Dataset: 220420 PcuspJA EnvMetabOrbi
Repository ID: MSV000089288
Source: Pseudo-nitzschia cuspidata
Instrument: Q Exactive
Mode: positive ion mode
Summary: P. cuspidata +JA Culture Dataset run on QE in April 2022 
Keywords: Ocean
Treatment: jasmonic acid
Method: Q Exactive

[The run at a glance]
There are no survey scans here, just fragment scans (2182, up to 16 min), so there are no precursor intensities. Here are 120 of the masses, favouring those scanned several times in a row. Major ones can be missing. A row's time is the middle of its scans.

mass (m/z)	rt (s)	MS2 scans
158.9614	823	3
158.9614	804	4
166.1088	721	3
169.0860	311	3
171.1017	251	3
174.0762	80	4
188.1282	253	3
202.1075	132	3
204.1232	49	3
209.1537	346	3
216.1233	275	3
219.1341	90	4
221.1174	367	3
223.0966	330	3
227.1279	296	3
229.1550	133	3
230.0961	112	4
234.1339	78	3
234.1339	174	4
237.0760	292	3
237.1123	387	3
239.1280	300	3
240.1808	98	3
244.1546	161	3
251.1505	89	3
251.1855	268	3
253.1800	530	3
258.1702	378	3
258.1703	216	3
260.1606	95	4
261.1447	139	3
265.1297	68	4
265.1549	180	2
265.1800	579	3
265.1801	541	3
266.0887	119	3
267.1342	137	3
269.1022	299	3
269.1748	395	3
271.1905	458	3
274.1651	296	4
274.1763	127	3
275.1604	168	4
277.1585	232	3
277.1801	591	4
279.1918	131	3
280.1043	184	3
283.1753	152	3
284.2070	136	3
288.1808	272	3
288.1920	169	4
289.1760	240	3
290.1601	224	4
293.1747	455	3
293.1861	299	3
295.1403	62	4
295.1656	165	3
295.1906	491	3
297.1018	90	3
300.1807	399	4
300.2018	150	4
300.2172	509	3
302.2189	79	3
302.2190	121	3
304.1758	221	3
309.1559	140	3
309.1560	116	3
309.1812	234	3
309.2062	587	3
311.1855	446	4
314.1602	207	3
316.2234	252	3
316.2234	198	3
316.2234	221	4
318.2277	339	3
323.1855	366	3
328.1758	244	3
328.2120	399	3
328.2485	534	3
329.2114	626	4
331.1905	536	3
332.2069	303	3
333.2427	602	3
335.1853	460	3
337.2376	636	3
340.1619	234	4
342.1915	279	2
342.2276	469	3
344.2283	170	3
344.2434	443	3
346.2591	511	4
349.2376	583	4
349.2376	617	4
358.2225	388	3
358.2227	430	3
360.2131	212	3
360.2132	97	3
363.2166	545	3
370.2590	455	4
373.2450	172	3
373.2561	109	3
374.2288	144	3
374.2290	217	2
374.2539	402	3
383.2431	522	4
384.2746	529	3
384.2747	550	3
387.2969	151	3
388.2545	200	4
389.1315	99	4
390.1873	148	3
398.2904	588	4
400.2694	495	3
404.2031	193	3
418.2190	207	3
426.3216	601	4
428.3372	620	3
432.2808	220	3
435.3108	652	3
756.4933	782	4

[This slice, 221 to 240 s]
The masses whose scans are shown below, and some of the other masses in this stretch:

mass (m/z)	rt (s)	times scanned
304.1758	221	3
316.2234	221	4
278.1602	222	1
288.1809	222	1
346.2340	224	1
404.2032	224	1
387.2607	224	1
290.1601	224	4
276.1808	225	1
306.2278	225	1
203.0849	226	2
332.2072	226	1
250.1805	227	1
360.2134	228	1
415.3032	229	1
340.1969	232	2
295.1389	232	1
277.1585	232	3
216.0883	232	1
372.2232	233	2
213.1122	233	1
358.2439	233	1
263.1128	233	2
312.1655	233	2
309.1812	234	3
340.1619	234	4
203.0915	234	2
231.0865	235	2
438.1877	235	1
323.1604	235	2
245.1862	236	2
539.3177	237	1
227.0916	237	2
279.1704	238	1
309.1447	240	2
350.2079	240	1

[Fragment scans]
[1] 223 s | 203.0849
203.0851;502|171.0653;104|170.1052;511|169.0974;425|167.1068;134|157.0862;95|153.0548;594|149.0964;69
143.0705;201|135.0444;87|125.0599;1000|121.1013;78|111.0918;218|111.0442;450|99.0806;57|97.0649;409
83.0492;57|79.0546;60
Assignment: Best ion formula, uncertain: C8H15N2O2S+. A better scan would help confirm this.
Peaks:
- 79.0546: C6H7+
- 83.0492: C5H7O+
- 97.0649: C6H9O+
- 99.0806: C6H11O+
- 111.0442: C6H7O2+ (loss of C2H8N2S)
- 111.0918: C6H11N2+ (loss of C2H4O2S)
- 125.0599: C7H9O2+ (loss of CH6N2S)
- 169.0974: C8H13N2O2+ (loss of H2S)
- 203.0851: C8H15N2O2S+ precursor

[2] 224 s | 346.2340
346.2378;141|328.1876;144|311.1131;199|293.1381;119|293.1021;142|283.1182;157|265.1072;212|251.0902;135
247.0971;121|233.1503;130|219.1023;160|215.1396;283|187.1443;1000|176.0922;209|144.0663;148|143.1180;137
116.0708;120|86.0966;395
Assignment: Best ion formula, uncertain: C16H32N3O5+.
Candidates for C16H31N3O5 [M+H]+, with the chance of each:
- 0.15 Thr-Leu-Ile, CCC(C)C(NC(=O)C(CC(C)C)NC(=O)C(N)C(C)O)C(=O)O
- 0.05 Thr-Ile-Leu, CCC(C)C(NC(=O)C(N)C(C)O)C(=O)NC(CC(C)C)C(=O)O
- 0.04 Thr-Leu-Leu, CC(C)CC(NC(=O)C(CC(C)C)NC(=O)C(N)C(C)O)C(=O)O
- 0.76 other
Peaks:
- 86.0966: C5H12N+
- 116.0708: C5H10NO2+
- 143.1180: C7H15N2O+
- 144.0663: C6H10NO3+
- 176.0922: C7H14NO4+
- 187.1443: C9H19N2O2+
- 215.1396: C10H19N2O3+
- 233.1503: C10H21N2O4+
- 346.2378: C16H32N3O5+ precursor

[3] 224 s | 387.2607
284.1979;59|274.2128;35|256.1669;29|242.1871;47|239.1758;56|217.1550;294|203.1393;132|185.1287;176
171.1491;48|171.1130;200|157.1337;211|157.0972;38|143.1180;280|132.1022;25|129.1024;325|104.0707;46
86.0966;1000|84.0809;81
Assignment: C18H35N4O5+; most likely C18H34N4O5 as [M+H]+. No structure assigned.
Peaks:
- 84.0809: C5H10N+
- 86.0966: C5H12N+
- 104.0707: C4H10NO2+
- 129.1024: C6H13N2O+
- 143.1180: C7H15N2O+
- 157.1337: C8H17N2O+
- 171.1130: C8H15N2O2+
- 171.1491: C9H19N2O+
- 185.1287: C9H17N2O2+
- 203.1393: C9H19N2O3+
- 217.1550: C10H21N2O3+
- 239.1758: C13H23N2O2+
- 242.1871: C12H24N3O2+
- 284.1979: C14H26N3O3+

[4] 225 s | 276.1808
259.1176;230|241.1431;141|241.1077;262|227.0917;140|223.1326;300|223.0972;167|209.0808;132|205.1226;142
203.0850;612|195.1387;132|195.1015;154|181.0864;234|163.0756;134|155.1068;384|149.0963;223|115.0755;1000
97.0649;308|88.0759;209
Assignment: Ion formula C13H26NO5+; adduct and structure open.
Peaks:
- 97.0649: C6H9O+
- 115.0755: C6H11O2+
- 149.0963: C10H13O+
- 155.1068: C9H15O2+
- 163.0756: C10H11O2+
- 181.0864: C10H13O3+
- 195.1015: C11H15O3+
- 195.1387: C12H19O2+
- 205.1226: C13H17O2+
- 223.1326: C13H19O3+ (loss of 2 H2O + NH3)
- 241.1431: C13H21O4+ (loss of H2O + NH3)

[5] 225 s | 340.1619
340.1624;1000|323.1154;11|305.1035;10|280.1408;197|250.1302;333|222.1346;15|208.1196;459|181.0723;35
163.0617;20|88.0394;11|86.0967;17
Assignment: Mass differences fit C2H4O2 to 280.1408, C5H8O4 to 208.1196.

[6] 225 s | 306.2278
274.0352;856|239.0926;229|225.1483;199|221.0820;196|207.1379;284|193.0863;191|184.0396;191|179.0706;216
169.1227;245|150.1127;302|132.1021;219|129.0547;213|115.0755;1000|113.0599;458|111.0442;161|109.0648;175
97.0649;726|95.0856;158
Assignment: Best ion formula, uncertain: C15H32NO5+.
Peaks:
- 95.0856: C7H11+
- 97.0649: C6H9O+
- 109.0648: C7H9O+
- 111.0442: C6H7O2+
- 113.0599: C6H9O2+
- 115.0755: C6H11O2+
- 129.0547: C6H9O3+
- 132.1021: C6H14NO2+
- 150.1127: C6H16NO3+
- 207.1379: C13H19O2+
- 225.1483: C13H21O3+

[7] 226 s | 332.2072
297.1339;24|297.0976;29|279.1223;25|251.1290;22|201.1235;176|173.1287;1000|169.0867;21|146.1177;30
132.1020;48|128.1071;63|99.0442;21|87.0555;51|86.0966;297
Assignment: Ion formula C16H30NO6+; adduct and structure open. A better scan would help confirm this. Much of the strong signal is not assigned to this ion.

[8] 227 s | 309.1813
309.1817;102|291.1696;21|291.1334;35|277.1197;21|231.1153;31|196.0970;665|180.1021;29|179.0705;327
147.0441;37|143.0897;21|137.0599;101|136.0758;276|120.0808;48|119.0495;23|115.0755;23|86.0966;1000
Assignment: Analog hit: Ile-Tyr | CCC(C)C(N)C(=O)NC(Cc1ccc(O)cc1)C(=O)O | [M+H]+ | delta +14.0157 | +CH2. That gives C16H24N2O4 ([M+H]+). Probably one more CH2 (methylated form or homolog); the site is not known. The formula is firmer than the structure.
Peaks:
- 86.0966: C5H12N+
- 119.0495: C8H7O+
- 120.0808: C8H10N+
- 136.0758: C8H10NO+
- 137.0599: C8H9O2+
- 147.0441: C9H7O2+
- 179.0705: C10H11O3+
- 196.0970: C10H14NO3+
- 309.1817: C16H25N2O4+ precursor

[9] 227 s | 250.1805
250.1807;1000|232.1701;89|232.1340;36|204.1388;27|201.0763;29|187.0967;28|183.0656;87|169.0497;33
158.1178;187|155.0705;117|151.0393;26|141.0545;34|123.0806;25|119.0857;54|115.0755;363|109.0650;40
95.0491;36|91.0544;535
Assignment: C15H24NO2+; most likely C15H24NO2 as [M]+. No structure assigned.
Candidates for C15H24NO2 [M]+, with the chance of each:
- 0.08 COC(=O)CCCC[N+](C)(C)Cc1ccccc1 (in silico)
- 0.03 C[N+](C)(CCCCCC(=O)O)Cc1ccccc1 (in silico)
- 0.03 benzyl-dimethyl-(3-propanoyloxypropyl)azanium, CCC(=O)OCCC[N+](C)(C)Cc1ccccc1
- 0.86 other
Peaks:
- 91.0544: C7H7+
- 95.0491: C6H7O+
- 109.0650: C7H9O+
- 115.0755: C6H11O2+
- 119.0857: C9H11+
- 158.1178: C8H16NO2+ (loss of C7H8)
- 204.1388: C13H18NO+ (loss of C2H6O)
- 232.1701: C15H22NO+ (loss of H2O)
- 250.1807: C15H24NO2+ precursor

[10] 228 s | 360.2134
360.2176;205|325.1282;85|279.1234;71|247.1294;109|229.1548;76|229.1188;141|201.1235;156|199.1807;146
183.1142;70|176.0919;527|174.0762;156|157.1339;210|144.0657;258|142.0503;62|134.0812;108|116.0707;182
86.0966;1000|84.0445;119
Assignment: Best ion formula, uncertain: C16H30N3O6+.
Candidates for C16H29N3O6 [M+H]+, with the chance of each:
- 0.06 Ile-Asp-Ile, CCC(C)C(N)C(=O)NC(CC(=O)O)C(=O)NC(C(=O)O)C(C)CC
- 0.05 Leu-Asp-Leu, CC(C)CC(N)C(=O)NC(CC(=O)O)C(=O)NC(CC(C)C)C(=O)O
- 0.05 Ile-Asp-Leu, CCC(C)C(N)C(=O)NC(CC(=O)O)C(=O)NC(CC(C)C)C(=O)O
- 0.05 Ile-Ile-Asp, CCC(C)C(N)C(=O)NC(C(=O)NC(CC(=O)O)C(=O)O)C(C)CC
- 0.04 Leu-Asp-Ile, CCC(C)C(NC(=O)C(CC(=O)O)NC(=O)C(N)CC(C)C)C(=O)O
- 0.75 other
Peaks:
- 84.0445: C4H6NO+
- 86.0966: C5H12N+
- 116.0707: C5H10NO2+
- 134.0812: C5H12NO3+
- 142.0503: C6H8NO3+
- 144.0657: C6H10NO3+
- 157.1339: C8H17N2O+
- 174.0762: C7H12NO4+
- 176.0919: C7H14NO4+
- 199.1807: C11H23N2O+
- 201.1235: C9H17N2O3+
- 229.1188: C10H17N2O4+
- 229.1548: C11H21N2O3+
- 247.1294: C10H19N2O5+
- 360.2176: C16H30N3O6+ precursor

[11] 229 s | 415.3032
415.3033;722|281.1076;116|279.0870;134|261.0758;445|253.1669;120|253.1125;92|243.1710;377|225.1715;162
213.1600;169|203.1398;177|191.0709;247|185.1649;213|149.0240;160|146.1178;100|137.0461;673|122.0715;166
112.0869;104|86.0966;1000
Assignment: C19H39N6O4+; most likely C19H38N6O4 as [M+H]+. No structure assigned. Likely class: Polypeptides. A better scan would help confirm this.
Peaks:
- 86.0966: C5H12N+
- 112.0869: C5H10N3+
- 122.0715: C6H8N3+
- 137.0461: C5H5N4O+
- 146.1178: C7H16NO2+
- 149.0240: C8H5O3+
- 185.1649: C10H21N2O+
- 191.0709: C11H11O3+
- 203.1398: C9H19N2O3+
- 213.1600: C11H21N2O2+
- 225.1715: C11H21N4O+
- 243.1710: C12H23N2O3+
- 253.1669: C12H21N4O2+
- 415.3033: C19H39N6O4+ precursor

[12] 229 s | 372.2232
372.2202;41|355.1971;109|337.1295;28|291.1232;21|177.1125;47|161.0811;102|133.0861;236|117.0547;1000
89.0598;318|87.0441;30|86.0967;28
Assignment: Likely COC(=O)COCCOCCOCCOCCOCCOCCO (C15H30O9, [M+NH4]+). Likely class: Carboxylic acids and derivatives.
Candidates for C15H30O9 [M+NH4]+, with the chance of each:
- 0.73 COC(=O)COCCOCCOCCOCCOCCOCCO
- 0.05 O=C(O)CCOCCOCCOCCOCCOCCOCCO
- 0.22 other
Peaks:
- 89.0598: C4H9O2+ (piece *CCOCCO)
- 117.0547: C5H9O3+
- 161.0811: C7H13O4+
- 177.1125: C8H17O4+ (piece *CCOCCOCCOCCO)
- 355.1971: C15H31O9+ (loss of NH3)
- 372.2202: C15H34NO9+ precursor

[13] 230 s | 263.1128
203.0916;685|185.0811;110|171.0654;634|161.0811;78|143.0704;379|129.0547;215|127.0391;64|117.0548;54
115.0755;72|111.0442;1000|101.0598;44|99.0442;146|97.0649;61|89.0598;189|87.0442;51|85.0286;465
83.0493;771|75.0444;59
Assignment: C11H19O7+; most likely C11H18O7 as [M+H]+. No structure assigned.
Peaks:
- 75.0444: C3H7O2+
- 83.0493: C5H7O+
- 85.0286: C4H5O2+
- 87.0442: C4H7O2+
- 89.0598: C4H9O2+
- 97.0649: C6H9O+
- 99.0442: C5H7O2+
- 101.0598: C5H9O2+
- 111.0442: C6H7O2+
- 115.0755: C6H11O2+
- 117.0548: C5H9O3+
- 127.0391: C6H7O3+
- 129.0547: C6H9O3+
- 143.0704: C7H11O3+
- 161.0811: C7H13O4+
- 171.0654: C8H11O4+ (loss of C3H8O3)
- 185.0811: C9H13O4+ (loss of C2H6O3)
- 203.0916: C9H15O5+ (loss of C2H4O2)

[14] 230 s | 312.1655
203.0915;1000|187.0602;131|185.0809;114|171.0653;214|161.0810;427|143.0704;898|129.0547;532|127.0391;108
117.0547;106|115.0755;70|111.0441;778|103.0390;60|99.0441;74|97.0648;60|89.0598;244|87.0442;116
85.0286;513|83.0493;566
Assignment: C12H26NO8+; most likely C12H22O8 as [M+NH4]+. No structure assigned.
Peaks:
- 83.0493: C5H7O+
- 85.0286: C4H5O2+
- 87.0442: C4H7O2+
- 89.0598: C4H9O2+
- 97.0648: C6H9O+
- 99.0441: C5H7O2+
- 103.0390: C4H7O3+
- 111.0441: C6H7O2+
- 115.0755: C6H11O2+
- 117.0547: C5H9O3+
- 127.0391: C6H7O3+
- 129.0547: C6H9O3+
- 143.0704: C7H11O3+
- 161.0810: C7H13O4+
- 171.0653: C8H11O4+
- 185.0809: C9H13O4+
- 203.0915: C9H15O5+

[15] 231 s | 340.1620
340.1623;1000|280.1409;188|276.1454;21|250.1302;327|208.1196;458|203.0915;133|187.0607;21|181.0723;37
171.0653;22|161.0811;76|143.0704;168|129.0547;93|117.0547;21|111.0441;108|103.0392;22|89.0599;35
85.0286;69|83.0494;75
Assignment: Mass differences fit C2H4O2 to 280.1409, C5H8O4 to 208.1196. By mass alone: 161.0811 C7H13O4+, 143.0704 C7H11O3+, 129.0547 C6H9O3+, 111.0441 C6H7O2+, 89.0599 C4H9O2+, 85.0286 C4H5O2+, 83.0494 C5H7O+.

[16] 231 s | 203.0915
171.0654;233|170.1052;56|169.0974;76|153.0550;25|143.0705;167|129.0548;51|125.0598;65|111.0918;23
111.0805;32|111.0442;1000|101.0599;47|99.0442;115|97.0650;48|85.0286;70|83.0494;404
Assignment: Ion formula C9H15O5+; adduct and structure open.
Peaks:
- 83.0494: C5H7O+
- 85.0286: C4H5O2+
- 97.0650: C6H9O+
- 99.0442: C5H7O2+
- 101.0599: C5H9O2+
- 111.0442: C6H7O2+ (loss of C3H8O3)
- 125.0598: C7H9O2+ (loss of C2H6O3)
- 129.0548: C6H9O3+ (loss of C3H6O2)
- 143.0705: C7H11O3+ (loss of C2H4O2)
- 171.0654: C8H11O4+ (loss of CH4O)

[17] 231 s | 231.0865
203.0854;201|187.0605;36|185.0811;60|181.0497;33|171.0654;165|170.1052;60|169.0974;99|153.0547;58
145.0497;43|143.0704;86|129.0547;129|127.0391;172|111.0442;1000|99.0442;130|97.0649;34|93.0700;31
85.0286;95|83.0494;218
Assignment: Ion formula C10H15O6+; adduct and structure open.
Peaks:
- 83.0494: C5H7O+
- 85.0286: C4H5O2+
- 99.0442: C5H7O2+
- 111.0442: C6H7O2+
- 127.0391: C6H7O3+
- 129.0547: C6H9O3+
- 143.0704: C7H11O3+ (loss of C3H4O3)
- 145.0497: C6H9O4+ (loss of C4H6O2)
- 153.0547: C8H9O3+ (loss of C2H6O3)
- 171.0654: C8H11O4+ (loss of C2H4O2)
- 185.0811: C9H13O4+ (loss of CH2O2)

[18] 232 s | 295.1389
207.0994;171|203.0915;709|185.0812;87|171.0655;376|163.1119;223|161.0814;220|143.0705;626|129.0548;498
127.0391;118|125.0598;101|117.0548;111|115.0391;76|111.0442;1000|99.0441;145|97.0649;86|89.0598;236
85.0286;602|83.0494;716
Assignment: Appears at about the same time as scan 14, and together they fit one molecule, C12H22O8, as [M+NH4]+ there and [M+H]+ here. That would make the ion C12H23O8+.
Peaks:
- 83.0494: C5H7O+
- 85.0286: C4H5O2+
- 89.0598: C4H9O2+
- 97.0649: C6H9O+
- 99.0441: C5H7O2+
- 111.0442: C6H7O2+
- 115.0391: C5H7O3+
- 117.0548: C5H9O3+
- 125.0598: C7H9O2+
- 127.0391: C6H7O3+
- 129.0548: C6H9O3+
- 143.0705: C7H11O3+
- 161.0814: C7H13O4+
- 163.1119: C11H15O+
- 185.0812: C9H13O4+
- 203.0915: C9H15O5+ (loss of C3H8O3)

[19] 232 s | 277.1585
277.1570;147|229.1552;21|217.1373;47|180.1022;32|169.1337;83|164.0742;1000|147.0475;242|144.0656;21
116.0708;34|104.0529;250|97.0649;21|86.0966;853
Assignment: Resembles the [M+H]+ spectrum of Leu-met (CSCCC(NC(=O)C(N)CC(C)C)C(=O)O, m/z 263.1424); the precursor differs by +CH2. That gives C12H24N2O3S ([M+H]+). The scaffold is a hypothesis.
Peaks:
- 86.0966: C5H12N+
- 104.0529: C4H10NS+
- 116.0708: C5H10NO2+
- 144.0656: C6H10NO3+
- 147.0475: C6H11O2S+
- 164.0742: C6H14NO2S+
- 169.1337: C9H17N2O+
- 229.1552: C11H21N2O3+ (loss of CH4S)
- 277.1570: C12H25N2O3S+ precursor

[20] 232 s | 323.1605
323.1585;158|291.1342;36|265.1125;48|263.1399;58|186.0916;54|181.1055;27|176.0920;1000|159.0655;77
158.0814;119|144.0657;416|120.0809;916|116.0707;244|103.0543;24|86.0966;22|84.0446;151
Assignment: [M+H]+ of C16H22N2O5; probably COC(=O)CCC(NC(=O)C(N)Cc1ccccc1)C(=O)OC or a near isomer. Likely class: Carboxylic acids and derivatives.
Peaks:
- 84.0446: C4H6NO+
- 116.0707: C5H10NO2+
- 120.0809: C8H10N+
- 144.0657: C6H10NO3+
- 158.0814: C7H12NO3+
- 159.0655: C7H11O4+
- 176.0920: C7H14NO4+
- 186.0916: C12H12NO+
- 263.1399: C14H19N2O3+ (loss of C2H4O2)
- 323.1585: C16H23N2O5+ precursor

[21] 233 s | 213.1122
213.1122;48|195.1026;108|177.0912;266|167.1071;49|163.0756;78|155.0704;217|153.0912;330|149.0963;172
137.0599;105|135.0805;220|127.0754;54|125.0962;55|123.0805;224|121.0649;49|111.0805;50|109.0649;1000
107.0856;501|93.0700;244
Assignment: Ion formula C11H17O4+; adduct and structure open.
Peaks:
- 93.0700: C7H9+
- 107.0856: C8H11+
- 109.0649: C7H9O+
- 111.0805: C7H11O+
- 121.0649: C8H9O+ (loss of C3H8O3)
- 125.0962: C8H13O+ (loss of C3H4O3)
- 127.0754: C7H11O2+ (loss of C4H6O2)
- 135.0805: C9H11O+ (loss of C2H6O3)
- 137.0599: C8H9O2+ (loss of C3H8O2)
- 149.0963: C10H13O+ (loss of CH2O2 + H2O)
- 153.0912: C9H13O2+ (loss of C2H4O2)
- 155.0704: C8H11O3+ (loss of C3H6O)
- 163.0756: C10H11O2+
- 167.1071: C10H15O2+ (loss of CH2O2)
- 177.0912: C11H13O2+ (loss of 2 H2O)
- 195.1026: C11H15O3+ (loss of H2O)
- 213.1122: C11H17O4+ precursor

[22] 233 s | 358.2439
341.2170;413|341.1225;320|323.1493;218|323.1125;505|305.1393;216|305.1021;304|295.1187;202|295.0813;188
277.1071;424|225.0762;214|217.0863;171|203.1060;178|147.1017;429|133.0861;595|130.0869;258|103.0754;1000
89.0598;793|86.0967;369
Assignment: Ion formula C15H36NO8+; adduct and structure open.
Peaks:
- 89.0598: C4H9O2+
- 103.0754: C5H11O2+
- 147.1017: C7H15O3+
- 341.2170: C15H33O8+ (loss of NH3)

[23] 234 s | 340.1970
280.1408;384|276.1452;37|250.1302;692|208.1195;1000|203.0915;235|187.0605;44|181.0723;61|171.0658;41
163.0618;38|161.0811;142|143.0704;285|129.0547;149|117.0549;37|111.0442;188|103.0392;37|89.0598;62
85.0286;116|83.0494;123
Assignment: By mass alone: 161.0811 C7H13O4+, 129.0547 C6H9O3+, 111.0442 C6H7O2+, 89.0598 C4H9O2+, 85.0286 C4H5O2+, 83.0494 C5H7O+.

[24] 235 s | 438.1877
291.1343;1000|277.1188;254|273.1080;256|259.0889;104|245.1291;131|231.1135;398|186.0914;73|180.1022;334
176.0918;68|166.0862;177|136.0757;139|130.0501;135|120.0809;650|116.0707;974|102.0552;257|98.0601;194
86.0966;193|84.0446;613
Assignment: C20H28N3O8+; most likely C20H27N3O8 as [M+H]+. No structure assigned.
Peaks:
- 84.0446: C4H6NO+
- 86.0966: C5H12N+
- 98.0601: C5H8NO+
- 102.0552: C4H8NO2+
- 116.0707: C5H10NO2+
- 120.0809: C8H10N+
- 130.0501: C5H8NO3+
- 136.0757: C8H10NO+
- 166.0862: C9H12NO2+
- 176.0918: C7H14NO4+
- 180.1022: C10H14NO2+
- 186.0914: C12H12NO+
- 231.1135: C13H15N2O2+
- 245.1291: C14H17N2O2+
- 273.1080: C11H17N2O6+
- 277.1188: C14H17N2O4+
- 291.1343: C15H19N2O4+

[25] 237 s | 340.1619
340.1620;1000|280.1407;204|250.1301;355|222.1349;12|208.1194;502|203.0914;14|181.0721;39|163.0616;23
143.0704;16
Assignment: Mass differences fit C2H4O2 to 280.1407, C5H8O4 to 208.1194.

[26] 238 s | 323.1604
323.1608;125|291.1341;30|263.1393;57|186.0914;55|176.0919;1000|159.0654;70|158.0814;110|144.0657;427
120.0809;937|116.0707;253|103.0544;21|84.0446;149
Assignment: [M+H]+ of C16H22N2O5; probably COC(=O)CCC(NC(=O)C(N)Cc1ccccc1)C(=O)OC or a near isomer. Likely class: Carboxylic acids and derivatives.
Peaks:
- 84.0446: C4H6NO+
- 116.0707: C5H10NO2+
- 120.0809: C8H10N+
- 144.0657: C6H10NO3+
- 158.0814: C7H12NO3+
- 159.0654: C7H11O4+
- 176.0919: C7H14NO4+
- 186.0914: C12H12NO+
- 263.1393: C14H19N2O3+ (loss of C2H4O2)
- 323.1608: C16H23N2O5+ precursor

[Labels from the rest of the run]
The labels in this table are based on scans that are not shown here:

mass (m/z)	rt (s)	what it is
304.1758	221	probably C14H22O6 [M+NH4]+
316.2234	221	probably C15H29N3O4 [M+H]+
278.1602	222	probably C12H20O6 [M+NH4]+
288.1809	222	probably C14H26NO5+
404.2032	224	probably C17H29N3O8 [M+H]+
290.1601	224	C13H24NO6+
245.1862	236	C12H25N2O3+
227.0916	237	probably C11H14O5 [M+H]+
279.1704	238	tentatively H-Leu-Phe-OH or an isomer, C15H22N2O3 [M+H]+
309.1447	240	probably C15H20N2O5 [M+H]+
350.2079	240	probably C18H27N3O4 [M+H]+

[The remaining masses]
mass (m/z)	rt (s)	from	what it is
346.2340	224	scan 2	tentatively C16H32N3O5+
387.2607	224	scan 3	probably C18H34N4O5 [M+H]+
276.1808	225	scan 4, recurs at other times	C13H26NO5+ (perhaps background, or a peak's tail)
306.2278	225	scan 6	tentatively C15H32NO5+
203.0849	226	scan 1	tentatively C8H15N2O2S+
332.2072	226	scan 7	probably C16H30NO6+ (the spectrum may be mixed)
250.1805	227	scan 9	probably C15H24NO2 [M]+
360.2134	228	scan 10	tentatively C16H30N3O6+
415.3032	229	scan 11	probably C19H38N6O4 [M+H]+
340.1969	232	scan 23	unknown
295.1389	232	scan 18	probably C12H22O8 [M+H]+
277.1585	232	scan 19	probably C12H24N2O3S [M+H]+
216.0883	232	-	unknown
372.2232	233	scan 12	likely COC(=O)COCCOCCOCCOCCOCCOCCO, C15H30O9 [M+NH4]+, usually a lab contaminant
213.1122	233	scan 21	C11H17O4+
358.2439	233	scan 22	C15H36NO8+
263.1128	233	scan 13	probably C11H18O7 [M+H]+
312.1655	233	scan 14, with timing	probably [M+NH4]+ of the molecule that gives 295.1389 (C12H22O8)
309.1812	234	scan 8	probably C16H24N2O4 [M+H]+
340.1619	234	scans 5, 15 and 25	unknown
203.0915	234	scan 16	C9H15O5+
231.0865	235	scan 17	C10H15O6+
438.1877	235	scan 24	probably C20H27N3O8 [M+H]+
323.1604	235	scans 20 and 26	likely COC(=O)CCC(NC(=O)C(N)Cc1ccccc1)C(=O)OC or an isomer, C16H22N2O5 [M+H]+
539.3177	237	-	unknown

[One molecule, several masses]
- At 232 s, 2 masses probably come from one molecule, C12H22O8: 295.1389 [M+H]+ and 312.1655 [M+NH4]+.